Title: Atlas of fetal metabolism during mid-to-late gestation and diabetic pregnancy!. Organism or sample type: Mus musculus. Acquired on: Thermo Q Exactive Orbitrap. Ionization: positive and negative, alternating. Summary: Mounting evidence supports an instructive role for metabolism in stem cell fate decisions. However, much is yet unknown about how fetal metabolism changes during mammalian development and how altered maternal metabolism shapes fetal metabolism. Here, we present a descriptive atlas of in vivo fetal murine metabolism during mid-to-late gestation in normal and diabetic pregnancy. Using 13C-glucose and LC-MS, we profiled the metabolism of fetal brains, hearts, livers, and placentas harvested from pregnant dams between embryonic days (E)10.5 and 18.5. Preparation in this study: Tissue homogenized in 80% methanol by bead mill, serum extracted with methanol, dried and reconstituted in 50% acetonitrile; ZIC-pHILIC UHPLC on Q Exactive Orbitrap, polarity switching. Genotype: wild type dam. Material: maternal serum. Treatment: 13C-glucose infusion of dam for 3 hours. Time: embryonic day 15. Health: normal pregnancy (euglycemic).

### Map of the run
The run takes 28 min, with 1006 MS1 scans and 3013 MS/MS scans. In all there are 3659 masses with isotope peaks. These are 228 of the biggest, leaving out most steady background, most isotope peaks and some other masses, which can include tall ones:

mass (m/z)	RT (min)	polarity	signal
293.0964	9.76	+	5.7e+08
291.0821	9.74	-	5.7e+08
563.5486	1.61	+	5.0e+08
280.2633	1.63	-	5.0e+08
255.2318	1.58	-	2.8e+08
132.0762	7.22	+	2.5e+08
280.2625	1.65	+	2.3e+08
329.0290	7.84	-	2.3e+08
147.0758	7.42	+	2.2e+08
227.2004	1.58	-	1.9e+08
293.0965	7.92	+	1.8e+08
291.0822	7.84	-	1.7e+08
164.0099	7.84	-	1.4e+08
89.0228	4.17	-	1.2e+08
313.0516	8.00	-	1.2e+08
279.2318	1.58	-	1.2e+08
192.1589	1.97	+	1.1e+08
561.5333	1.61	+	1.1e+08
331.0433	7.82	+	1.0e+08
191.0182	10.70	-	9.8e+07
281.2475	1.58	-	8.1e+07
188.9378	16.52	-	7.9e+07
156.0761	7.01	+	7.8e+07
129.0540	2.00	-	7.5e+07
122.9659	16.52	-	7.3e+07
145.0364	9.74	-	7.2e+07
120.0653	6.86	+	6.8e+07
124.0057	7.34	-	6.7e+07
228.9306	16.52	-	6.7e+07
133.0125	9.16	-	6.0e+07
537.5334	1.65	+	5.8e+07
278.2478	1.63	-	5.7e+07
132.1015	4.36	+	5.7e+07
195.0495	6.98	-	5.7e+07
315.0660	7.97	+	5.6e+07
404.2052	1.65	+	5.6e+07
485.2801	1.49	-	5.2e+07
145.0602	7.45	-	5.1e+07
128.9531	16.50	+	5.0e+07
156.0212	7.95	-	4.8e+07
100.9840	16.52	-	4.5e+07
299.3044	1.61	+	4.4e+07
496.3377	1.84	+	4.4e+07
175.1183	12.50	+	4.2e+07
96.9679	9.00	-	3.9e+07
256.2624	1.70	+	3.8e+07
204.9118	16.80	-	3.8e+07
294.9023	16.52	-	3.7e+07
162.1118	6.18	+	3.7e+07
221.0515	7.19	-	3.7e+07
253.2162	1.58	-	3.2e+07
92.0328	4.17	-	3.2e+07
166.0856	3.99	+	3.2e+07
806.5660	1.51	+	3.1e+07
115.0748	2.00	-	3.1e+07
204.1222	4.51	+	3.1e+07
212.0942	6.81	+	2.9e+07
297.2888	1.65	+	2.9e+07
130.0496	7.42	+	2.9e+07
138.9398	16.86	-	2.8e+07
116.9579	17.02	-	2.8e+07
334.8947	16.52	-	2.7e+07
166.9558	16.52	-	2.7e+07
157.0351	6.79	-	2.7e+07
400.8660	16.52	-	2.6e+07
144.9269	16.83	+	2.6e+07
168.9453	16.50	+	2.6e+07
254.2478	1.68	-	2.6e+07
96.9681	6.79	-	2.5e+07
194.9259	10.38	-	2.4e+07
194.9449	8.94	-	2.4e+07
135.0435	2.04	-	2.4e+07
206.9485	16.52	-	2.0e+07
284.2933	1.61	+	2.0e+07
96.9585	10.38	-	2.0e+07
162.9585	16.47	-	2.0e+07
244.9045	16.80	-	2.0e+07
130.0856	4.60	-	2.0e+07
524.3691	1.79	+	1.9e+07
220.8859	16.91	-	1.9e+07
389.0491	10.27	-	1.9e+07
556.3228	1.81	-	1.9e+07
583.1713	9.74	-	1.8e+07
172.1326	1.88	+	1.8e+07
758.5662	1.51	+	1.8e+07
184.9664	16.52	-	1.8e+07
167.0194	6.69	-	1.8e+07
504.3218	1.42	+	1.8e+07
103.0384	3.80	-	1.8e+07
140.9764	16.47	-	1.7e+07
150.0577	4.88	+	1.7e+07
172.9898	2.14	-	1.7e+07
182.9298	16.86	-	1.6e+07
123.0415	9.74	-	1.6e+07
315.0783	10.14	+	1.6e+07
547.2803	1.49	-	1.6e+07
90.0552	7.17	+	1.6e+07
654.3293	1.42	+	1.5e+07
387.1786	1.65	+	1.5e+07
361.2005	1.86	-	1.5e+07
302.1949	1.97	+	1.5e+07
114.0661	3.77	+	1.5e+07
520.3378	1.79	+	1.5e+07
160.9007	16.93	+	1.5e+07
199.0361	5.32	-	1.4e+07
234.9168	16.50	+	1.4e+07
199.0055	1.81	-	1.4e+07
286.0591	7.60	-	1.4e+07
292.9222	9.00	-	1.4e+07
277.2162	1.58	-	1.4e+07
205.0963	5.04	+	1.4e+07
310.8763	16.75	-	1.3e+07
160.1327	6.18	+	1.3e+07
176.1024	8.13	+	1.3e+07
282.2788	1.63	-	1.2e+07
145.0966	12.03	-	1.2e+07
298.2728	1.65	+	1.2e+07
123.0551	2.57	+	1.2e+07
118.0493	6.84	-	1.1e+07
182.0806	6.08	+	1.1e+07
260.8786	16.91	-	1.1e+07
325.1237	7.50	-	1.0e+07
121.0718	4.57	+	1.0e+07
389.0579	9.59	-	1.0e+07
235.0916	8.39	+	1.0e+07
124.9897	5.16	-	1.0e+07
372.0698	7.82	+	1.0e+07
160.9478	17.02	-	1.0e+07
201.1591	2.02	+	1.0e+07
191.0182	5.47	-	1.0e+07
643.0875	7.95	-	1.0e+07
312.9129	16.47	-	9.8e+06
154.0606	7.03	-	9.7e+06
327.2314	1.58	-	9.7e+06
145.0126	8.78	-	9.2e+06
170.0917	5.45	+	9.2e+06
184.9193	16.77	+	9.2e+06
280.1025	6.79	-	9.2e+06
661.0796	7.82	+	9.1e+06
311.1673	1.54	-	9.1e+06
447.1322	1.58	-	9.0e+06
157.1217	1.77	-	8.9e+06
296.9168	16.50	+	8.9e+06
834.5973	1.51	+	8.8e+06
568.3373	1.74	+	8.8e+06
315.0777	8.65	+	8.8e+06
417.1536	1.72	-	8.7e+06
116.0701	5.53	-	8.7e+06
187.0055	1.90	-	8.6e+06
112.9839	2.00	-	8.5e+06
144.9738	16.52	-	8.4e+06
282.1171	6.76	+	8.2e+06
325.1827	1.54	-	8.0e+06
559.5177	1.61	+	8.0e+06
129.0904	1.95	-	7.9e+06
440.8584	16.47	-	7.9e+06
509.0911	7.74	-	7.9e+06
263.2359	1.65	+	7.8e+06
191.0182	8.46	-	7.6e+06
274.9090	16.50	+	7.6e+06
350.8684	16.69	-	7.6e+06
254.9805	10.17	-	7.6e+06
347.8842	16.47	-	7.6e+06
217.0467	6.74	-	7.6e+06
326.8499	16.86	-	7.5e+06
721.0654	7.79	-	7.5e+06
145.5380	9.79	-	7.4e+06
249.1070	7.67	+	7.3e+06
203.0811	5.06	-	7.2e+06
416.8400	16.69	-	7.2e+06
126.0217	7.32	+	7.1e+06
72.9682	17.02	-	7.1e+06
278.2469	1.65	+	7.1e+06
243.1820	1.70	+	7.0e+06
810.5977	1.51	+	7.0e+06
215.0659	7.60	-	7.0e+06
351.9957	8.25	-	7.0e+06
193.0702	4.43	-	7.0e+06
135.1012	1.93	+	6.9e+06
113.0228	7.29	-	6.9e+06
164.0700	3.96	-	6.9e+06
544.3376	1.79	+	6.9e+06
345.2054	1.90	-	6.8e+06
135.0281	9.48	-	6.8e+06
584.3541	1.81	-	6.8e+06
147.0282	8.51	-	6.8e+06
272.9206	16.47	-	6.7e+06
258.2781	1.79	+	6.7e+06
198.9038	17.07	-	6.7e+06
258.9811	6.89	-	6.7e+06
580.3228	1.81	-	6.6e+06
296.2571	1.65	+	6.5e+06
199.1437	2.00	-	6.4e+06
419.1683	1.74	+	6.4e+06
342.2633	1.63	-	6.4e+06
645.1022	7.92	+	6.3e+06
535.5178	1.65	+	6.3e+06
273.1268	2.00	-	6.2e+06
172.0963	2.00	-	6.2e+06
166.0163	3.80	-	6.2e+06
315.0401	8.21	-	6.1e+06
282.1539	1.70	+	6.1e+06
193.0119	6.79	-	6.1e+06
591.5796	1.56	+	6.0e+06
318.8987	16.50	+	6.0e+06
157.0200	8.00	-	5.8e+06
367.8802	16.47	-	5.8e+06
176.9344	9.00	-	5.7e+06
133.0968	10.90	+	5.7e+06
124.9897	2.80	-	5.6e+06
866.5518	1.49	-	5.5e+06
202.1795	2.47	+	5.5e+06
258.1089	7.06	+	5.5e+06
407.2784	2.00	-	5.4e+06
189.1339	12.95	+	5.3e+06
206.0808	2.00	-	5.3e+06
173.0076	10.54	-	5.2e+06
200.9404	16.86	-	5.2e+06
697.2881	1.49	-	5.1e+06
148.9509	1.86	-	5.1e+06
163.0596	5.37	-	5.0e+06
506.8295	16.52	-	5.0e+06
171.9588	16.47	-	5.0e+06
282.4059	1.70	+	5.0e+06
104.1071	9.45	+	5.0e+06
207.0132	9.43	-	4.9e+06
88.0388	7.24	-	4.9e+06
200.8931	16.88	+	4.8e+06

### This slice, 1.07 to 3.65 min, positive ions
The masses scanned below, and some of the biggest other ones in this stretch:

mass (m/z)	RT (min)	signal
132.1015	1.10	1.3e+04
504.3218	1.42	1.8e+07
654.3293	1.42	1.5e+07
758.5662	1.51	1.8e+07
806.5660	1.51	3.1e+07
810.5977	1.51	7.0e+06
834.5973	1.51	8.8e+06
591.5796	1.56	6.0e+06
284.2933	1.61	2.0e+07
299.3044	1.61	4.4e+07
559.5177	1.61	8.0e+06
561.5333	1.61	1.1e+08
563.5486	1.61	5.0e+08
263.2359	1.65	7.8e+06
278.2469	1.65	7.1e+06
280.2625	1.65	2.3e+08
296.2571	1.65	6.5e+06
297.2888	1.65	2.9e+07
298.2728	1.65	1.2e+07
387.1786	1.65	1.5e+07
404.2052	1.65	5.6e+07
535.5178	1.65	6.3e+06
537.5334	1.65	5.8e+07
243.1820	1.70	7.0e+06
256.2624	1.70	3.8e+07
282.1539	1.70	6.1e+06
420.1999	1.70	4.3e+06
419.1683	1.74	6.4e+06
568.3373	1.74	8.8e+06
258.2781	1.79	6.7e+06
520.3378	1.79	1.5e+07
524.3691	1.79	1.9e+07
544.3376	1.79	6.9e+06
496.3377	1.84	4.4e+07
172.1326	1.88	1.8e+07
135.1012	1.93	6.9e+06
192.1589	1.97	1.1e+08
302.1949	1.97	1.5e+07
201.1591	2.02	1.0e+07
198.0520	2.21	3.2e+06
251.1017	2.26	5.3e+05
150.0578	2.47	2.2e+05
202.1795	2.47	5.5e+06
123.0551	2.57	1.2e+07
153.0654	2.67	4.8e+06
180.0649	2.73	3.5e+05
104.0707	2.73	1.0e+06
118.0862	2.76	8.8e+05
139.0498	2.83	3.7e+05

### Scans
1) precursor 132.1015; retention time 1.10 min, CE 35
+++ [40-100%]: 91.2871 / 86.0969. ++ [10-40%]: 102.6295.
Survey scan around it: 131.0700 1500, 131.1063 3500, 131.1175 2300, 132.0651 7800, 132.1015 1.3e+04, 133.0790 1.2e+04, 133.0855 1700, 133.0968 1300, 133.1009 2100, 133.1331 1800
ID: C6H14NO2+; most likely C6H13NO2 as [M+H]+. No structure assigned. This scan alone may not settle the call. Confidence 0.72.
Peak assignments: 86.0969 = C5H12N+ loss of CH2O2
Ranked candidates for C6H13NO2 [M+H]+: Isoleucine, CCC(C)C(N)C(=O)O, p=0.25; Leucine, CC(C)CC(N)C(=O)O, p=0.05; something else, p=0.70

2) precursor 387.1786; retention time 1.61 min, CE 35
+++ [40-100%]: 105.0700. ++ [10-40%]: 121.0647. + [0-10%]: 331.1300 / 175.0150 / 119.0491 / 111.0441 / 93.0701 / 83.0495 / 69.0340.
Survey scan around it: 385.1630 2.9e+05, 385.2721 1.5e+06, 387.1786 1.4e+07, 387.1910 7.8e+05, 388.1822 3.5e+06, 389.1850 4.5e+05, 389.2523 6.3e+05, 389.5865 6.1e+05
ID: C22H27O6+; most likely C22H26O6 as [M+H]+. No structure assigned. Confidence 0.90.
Peak assignments: 121.0647 = C8H9O+; 105.0700 = C8H9+; 93.0701 = C7H9+; 69.0340 = C4H5O+
Ranked candidates for C22H26O6 [M+H]+: Cc1ccc(C2OC3COC(c4ccc(C)cc4)OC3C(C(O)CO)O2)cc1, p=0.51; Cc1ccc(C2OCC(C3OC(c4ccc(C)cc4)OC3C(O)CO)O2)cc1, p=0.05; Cc1ccc(C2OCC(C(O)C(O)C3COC(c4ccc(C)cc4)O3)O2)cc1, p=0.04; something else, p=0.40

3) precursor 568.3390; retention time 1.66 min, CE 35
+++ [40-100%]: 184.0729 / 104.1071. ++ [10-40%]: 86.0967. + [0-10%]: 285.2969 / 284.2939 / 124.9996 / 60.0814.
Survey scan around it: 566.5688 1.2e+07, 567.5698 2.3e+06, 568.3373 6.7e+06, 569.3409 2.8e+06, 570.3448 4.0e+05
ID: lysophosphatidylcholine; LPC 22:6; C30H50NO7P; [M+H]+. The chain is known only by its carbons and double bonds.
Peak assignments: 284.2939 = C18H38NO+; 184.0729 = C5H15NO4P+; 124.9996 = C2H6O4P+; 104.1071 = C5H14NO+; 86.0967 = C5H12N+

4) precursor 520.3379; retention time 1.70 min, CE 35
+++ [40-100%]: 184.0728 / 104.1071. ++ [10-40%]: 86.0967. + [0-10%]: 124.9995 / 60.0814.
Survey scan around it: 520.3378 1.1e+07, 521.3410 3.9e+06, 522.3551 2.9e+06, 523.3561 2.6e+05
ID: Level 3: LPC 18:2 | C26H50NO7P | [M+H]+.
Peak assignments: 184.0728 = C5H15NO4P+; 124.9995 = C2H6O4P+; 104.1071 = C5H14NO+; 86.0967 = C5H12N+

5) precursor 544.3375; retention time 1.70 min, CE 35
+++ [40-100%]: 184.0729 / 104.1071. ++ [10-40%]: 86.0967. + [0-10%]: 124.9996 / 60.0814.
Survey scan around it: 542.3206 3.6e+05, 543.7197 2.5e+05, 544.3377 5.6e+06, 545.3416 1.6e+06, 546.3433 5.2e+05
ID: Level 3: LPC 20:4 | C28H50NO7P | [M+H]+. The chain is known only by its carbons and double bonds.
Peak assignments: 184.0729 = C5H15NO4P+; 124.9996 = C2H6O4P+; 104.1071 = C5H14NO+; 86.0967 = C5H12N+

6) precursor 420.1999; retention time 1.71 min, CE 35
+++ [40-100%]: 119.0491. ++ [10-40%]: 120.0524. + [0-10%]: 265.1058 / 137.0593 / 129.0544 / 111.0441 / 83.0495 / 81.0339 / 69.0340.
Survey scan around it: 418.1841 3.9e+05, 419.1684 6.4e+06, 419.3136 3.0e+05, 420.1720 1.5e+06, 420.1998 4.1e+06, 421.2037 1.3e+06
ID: C22H30NO7+; most likely C22H26O7 as [M+NH4]+. No structure assigned. Confidence 0.97.
Peak assignments: 137.0593 = C8H9O2+; 129.0544 = C6H9O3+; 119.0491 = C8H7O+; 69.0340 = C4H5O+

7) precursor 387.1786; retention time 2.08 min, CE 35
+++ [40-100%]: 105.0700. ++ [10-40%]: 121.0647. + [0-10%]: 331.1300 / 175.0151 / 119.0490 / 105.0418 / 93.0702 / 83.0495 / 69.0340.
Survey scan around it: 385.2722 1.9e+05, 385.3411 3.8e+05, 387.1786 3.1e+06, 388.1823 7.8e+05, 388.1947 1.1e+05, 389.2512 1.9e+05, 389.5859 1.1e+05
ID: C22H27O6+; most likely C22H26O6 as [M+H]+. No structure assigned. Confidence 0.91.
Peak assignments: 121.0647 = C8H9O+; 105.0700 = C8H9+
Ranked candidates for C22H26O6 [M+H]+: Cc1ccc(C2OC3COC(c4ccc(C)cc4)OC3C(C(O)CO)O2)cc1, p=0.51; Cc1ccc(C2OCC(C3OC(c4ccc(C)cc4)OC3C(O)CO)O2)cc1, p=0.05; Cc1ccc(C2OCC(C(O)C(O)C3COC(c4ccc(C)cc4)O3)O2)cc1, p=0.04; something else, p=0.40

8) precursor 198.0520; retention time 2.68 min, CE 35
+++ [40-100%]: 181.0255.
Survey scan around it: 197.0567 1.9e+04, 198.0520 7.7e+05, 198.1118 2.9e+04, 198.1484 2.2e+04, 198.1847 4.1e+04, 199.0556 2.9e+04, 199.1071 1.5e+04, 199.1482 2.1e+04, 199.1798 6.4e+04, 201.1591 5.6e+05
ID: Tentative composition C5H13NO5P+. Confidence 0.57.
Peak assignments: 181.0255 = C5H10O5P+ loss of NH3

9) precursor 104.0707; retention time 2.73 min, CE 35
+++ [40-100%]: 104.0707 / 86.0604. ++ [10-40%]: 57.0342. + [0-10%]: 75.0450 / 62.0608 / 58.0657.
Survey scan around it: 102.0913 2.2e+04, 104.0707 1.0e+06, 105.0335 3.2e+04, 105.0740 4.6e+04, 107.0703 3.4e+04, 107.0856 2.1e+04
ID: [M+H]+ of C4H9NO2; a weak lead is 3-aminoisobutanoic acid, CC(CN)C(=O)O or something close to it. Confidence 0.70.
Peak assignments: 104.0707 = C4H10NO2+ precursor; 86.0604 = C4H8NO+ loss of H2O; 62.0608 = C2H8NO+ loss of C2H2O; 58.0657 = C3H8N+ loss of CH2O2; 57.0342 = C3H5O+ loss of CH5NO
Ranked candidates for C4H9NO2 [M+H]+: 3-aminoisobutanoic acid, CC(CN)C(=O)O, p=0.40; something else, p=0.60

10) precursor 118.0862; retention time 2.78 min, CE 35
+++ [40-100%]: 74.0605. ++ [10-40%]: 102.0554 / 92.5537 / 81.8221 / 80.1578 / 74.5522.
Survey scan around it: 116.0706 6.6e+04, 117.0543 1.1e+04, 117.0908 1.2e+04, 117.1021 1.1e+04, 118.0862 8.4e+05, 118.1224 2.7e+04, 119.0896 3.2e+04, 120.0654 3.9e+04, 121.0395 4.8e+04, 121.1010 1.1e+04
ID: Ion formula C5H12NO2+; adduct and structure open. Confidence 0.99.
Peak assignments: 102.0554 = C4H8NO2+ loss of CH4; 74.0605 = C3H8NO+ loss of C2H4O

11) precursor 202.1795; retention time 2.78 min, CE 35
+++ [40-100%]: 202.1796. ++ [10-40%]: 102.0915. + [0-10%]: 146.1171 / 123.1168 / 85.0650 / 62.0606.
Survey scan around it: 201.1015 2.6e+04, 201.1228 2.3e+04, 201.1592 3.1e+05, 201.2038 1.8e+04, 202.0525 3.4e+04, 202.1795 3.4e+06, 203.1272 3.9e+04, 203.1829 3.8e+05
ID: Likely 4-Hydroxy-1-(2-hydroxyethyl)-2,2,6,6-tetramethylpiperidine, CC1(C)CC(O)CC(C)(C)N1CCO (C11H23NO2, [M+H]+). Confidence 0.78.
Peak assignments: 202.1796 = C11H24NO2+ precursor; 146.1171 = C7H16NO2+ loss of C4H8; 123.1168 = C9H15+; 102.0915 = C5H12NO+; 85.0650 = C5H9O+; 62.0606 = C2H8NO+
Ranked candidates for C11H23NO2 [M+H]+: 4-Hydroxy-1-(2-hydroxyethyl)-2,2,6,6-tetramethylpiperidine, CC1(C)CC(O)CC(C)(C)N1CCO, p=0.78; 1-(2-hydroxyethyl)-2,2,5,6-tetramethylpiperidin-4-ol, CC1C(O)CC(C)(C)N(CCO)C1C, p=0.04; 1-(2-hydroxyethyl)-2,2,5,5-tetramethylpiperidin-4-ol, CC1(C)CN(CCO)C(C)(C)CC1O, p=0.04; something else, p=0.14

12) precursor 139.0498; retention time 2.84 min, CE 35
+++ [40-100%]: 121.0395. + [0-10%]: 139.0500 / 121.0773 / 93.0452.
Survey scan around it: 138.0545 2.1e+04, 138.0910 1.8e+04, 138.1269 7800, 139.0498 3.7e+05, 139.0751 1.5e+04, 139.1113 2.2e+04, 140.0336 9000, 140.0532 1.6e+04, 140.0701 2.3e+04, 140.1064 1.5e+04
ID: [M+H]+ of C6H6N2O2; probably Urocanic acid, O=C(O)C=Cc1cnc[nH]1 or a near isomer. Confidence 0.74.
Peak assignments: 139.0500 = C6H7N2O2+ precursor; 121.0395 = C6H5N2O+ loss of H2O
Ranked candidates for C6H6N2O2 [M+H]+: Urocanic acid, O=C(O)C=Cc1cnc[nH]1, p=0.39; something else, p=0.61

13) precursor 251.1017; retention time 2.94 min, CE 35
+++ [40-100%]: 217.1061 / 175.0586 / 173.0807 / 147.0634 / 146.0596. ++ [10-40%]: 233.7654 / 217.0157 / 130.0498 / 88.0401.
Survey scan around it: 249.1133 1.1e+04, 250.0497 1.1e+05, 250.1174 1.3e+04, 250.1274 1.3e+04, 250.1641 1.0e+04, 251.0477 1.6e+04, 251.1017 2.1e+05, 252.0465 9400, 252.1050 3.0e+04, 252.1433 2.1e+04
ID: Tentative composition C12H15N2O4+. This scan alone may not settle the call. Some main peaks are unassigned, so the spectrum may be mixed.

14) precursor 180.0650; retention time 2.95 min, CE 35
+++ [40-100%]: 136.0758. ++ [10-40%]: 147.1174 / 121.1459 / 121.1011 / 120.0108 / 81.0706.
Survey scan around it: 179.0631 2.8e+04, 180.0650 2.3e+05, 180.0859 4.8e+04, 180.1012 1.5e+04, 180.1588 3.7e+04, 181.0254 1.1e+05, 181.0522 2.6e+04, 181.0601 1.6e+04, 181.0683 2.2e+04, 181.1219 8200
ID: C9H10NO3+; most likely C9H9NO3 as [M+H]+. No structure assigned. Confidence 0.70.
Peak assignments: 136.0758 = C8H10NO+ loss of CO2; 81.0706 = C6H9+ loss of C3HNO3
Ranked candidates for C9H9NO3 [M+H]+: 4-Acetamidobenzoic acid, CC(=O)Nc1ccc(C(=O)O)cc1, p=0.18; 2(3H)-Benzoxazolone, 6-methoxy-3-methyl-, COc1ccc2c(c1)oc(=O)n2C, p=0.04; something else, p=0.78

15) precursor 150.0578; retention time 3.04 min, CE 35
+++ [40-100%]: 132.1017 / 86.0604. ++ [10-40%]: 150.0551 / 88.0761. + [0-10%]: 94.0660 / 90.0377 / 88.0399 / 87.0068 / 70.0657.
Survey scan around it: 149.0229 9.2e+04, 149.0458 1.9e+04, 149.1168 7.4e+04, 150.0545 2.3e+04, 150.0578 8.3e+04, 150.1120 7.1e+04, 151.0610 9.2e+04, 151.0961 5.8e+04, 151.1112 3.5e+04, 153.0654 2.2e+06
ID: Low-mass fragments fit 88.0761 C4H10NO+, 88.0399 C3H6NO2+, 86.0604 C4H8NO+, 70.0657 C4H8N+. The spectrum may be mixed.

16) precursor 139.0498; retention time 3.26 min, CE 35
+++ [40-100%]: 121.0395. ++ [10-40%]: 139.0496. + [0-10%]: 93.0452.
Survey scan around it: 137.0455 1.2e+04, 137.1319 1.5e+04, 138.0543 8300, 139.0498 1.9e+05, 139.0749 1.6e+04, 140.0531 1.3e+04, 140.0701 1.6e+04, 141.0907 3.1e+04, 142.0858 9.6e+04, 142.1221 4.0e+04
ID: [M+H]+ of C6H6N2O2; probably Urocanic acid, O=C(O)C=Cc1cnc[nH]1 or a near isomer. Confidence 0.74. Class: Azoles.
Peak assignments: 139.0496 = C6H7N2O2+ precursor; 121.0395 = C6H5N2O+ loss of H2O
Ranked candidates for C6H6N2O2 [M+H]+: Urocanic acid, O=C(O)C=Cc1cnc[nH]1, p=0.39; something else, p=0.61

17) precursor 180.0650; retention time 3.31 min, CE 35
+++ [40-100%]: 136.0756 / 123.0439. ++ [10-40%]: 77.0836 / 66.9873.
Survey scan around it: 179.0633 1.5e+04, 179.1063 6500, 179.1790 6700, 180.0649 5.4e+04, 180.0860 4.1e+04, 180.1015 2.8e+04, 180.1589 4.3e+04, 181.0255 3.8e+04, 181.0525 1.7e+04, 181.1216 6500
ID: C9H10NO3+; most likely C9H9NO3 as [M+H]+. No structure assigned. Confidence 0.82. The spectrum may be mixed.
Peak assignments: 136.0756 = C8H10NO+ loss of CO2; 123.0439 = C7H7O2+ loss of C2H3NO
Ranked candidates for C9H9NO3 [M+H]+: Erbstatin, O=CNC=Cc1cc(O)ccc1O, p=0.31; 2(3H)-Benzoxazolone, 6-methoxy-3-methyl-, COc1ccc2c(c1)oc(=O)n2C, p=0.07; something else, p=0.62

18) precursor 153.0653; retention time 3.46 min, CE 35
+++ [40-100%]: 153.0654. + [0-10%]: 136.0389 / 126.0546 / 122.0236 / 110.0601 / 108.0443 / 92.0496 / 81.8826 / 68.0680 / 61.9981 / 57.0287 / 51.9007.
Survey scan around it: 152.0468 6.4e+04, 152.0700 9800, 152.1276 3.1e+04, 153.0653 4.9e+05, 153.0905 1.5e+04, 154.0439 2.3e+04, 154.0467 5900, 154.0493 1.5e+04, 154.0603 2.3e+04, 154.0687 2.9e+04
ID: Likely N1-Methyl-2-pyridone-5-carboxamide, Cn1cc(C(N)=O)ccc1=O (C7H8N2O2, [M+H]+). Confidence 0.89. Class: Pyridines and derivatives.
Peak assignments: 153.0654 = C7H9N2O2+ precursor; 136.0389 = C7H6NO2+ loss of NH3; 126.0546 = C6H8NO2+ loss of HCN; 122.0236 = C6H4NO2+ loss of CH5N; 110.0601 = C6H8NO+ loss of HNCO; 108.0443 = C6H6NO+ loss of CH3NO; 92.0496 = C6H6N+ loss of CH3NO2
Ranked candidates for C7H8N2O2 [M+H]+: N1-Methyl-2-pyridone-5-carboxamide, Cn1cc(C(N)=O)ccc1=O, p=0.89; something else, p=0.11

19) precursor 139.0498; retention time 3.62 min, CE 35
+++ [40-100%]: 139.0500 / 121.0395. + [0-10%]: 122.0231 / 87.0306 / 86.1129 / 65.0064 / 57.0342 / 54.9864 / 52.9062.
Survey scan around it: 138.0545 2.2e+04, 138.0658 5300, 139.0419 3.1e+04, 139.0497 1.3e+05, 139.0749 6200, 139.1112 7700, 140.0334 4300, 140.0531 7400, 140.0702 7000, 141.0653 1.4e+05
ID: C6H7N2O2+; most likely C6H6N2O2 as [M+H]+. No structure assigned. Confidence 0.70.
Peak assignments: 139.0500 = C6H7N2O2+ precursor; 122.0231 = C6H4NO2+ loss of NH3; 121.0395 = C6H5N2O+ loss of H2O; 57.0342 = C3H5O+ loss of C3H2N2O
Ranked candidates for C6H6N2O2 [M+H]+: Urocanic acid, O=C(O)C=Cc1cnc[nH]1, p=0.46; 2-aminonicotinic acid, Nc1ncccc1C(=O)O, p=0.09; Nicoxamat, O=C(NO)c1cccnc1, p=0.09; something else, p=0.36

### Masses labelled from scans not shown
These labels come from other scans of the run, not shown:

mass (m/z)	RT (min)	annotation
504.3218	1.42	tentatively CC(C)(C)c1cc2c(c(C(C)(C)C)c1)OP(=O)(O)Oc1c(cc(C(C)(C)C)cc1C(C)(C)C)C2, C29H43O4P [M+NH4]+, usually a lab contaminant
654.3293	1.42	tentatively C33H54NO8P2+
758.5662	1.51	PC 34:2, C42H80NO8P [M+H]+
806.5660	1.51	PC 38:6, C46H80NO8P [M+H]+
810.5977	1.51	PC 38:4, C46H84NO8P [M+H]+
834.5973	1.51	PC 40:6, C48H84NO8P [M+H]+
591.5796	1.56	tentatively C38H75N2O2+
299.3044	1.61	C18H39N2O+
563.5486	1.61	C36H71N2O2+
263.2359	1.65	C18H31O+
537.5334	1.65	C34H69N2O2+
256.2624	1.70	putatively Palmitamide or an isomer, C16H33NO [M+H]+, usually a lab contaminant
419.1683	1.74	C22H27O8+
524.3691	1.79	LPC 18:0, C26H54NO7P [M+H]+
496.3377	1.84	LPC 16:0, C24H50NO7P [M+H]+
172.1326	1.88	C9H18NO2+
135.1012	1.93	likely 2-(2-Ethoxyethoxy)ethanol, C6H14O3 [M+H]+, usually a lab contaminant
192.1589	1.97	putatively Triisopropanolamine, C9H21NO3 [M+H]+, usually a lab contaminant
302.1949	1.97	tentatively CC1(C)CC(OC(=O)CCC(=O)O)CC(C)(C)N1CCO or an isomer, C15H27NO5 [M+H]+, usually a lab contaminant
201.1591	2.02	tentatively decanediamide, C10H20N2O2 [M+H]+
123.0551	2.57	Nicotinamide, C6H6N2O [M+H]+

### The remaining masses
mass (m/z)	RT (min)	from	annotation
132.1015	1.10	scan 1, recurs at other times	probably C6H13NO2 [M+H]+ (perhaps background, or a peak's tail)
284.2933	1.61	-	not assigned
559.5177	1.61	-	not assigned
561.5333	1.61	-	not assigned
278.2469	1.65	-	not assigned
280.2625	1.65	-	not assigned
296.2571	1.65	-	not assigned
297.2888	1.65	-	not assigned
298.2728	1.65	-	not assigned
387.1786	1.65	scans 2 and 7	probably C22H26O6 [M+H]+
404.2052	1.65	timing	probably [M+NH4]+ of the molecule that gives 387.1786 (C22H26O6)
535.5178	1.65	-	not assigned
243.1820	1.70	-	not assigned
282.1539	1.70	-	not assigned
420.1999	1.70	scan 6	probably C22H26O7 [M+NH4]+
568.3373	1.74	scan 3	LPC 22:6, C30H50NO7P [M+H]+
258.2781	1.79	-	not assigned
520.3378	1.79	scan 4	LPC 18:2, C26H50NO7P [M+H]+
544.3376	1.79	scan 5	LPC 20:4, C28H50NO7P [M+H]+
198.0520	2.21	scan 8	tentatively C5H13NO5P+
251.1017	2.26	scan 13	tentatively C12H15N2O4+ (the spectrum may be mixed)
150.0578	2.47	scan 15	not assigned
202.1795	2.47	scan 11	likely 4-Hydroxy-1-(2-hydroxyethyl)-2,2,6,6-tetramethylpiperidine, C11H23NO2 [M+H]+, usually a lab contaminant
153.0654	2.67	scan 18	likely N1-Methyl-2-pyridone-5-carboxamide, C7H8N2O2 [M+H]+
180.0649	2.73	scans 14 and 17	probably C9H9NO3 [M+H]+
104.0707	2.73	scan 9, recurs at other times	tentatively 3-aminoisobutanoic acid or an isomer, C4H9NO2 [M+H]+ (perhaps background, or a peak's tail)
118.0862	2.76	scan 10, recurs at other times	C5H12NO2+ (perhaps background, or a peak's tail)
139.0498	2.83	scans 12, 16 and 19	likely Urocanic acid or an isomer, C6H6N2O2 [M+H]+

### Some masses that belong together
- At 1.65 min, 2 masses probably come from one molecule, C22H26O6: 387.1786 [M+H]+ and 404.2052 [M+NH4]+.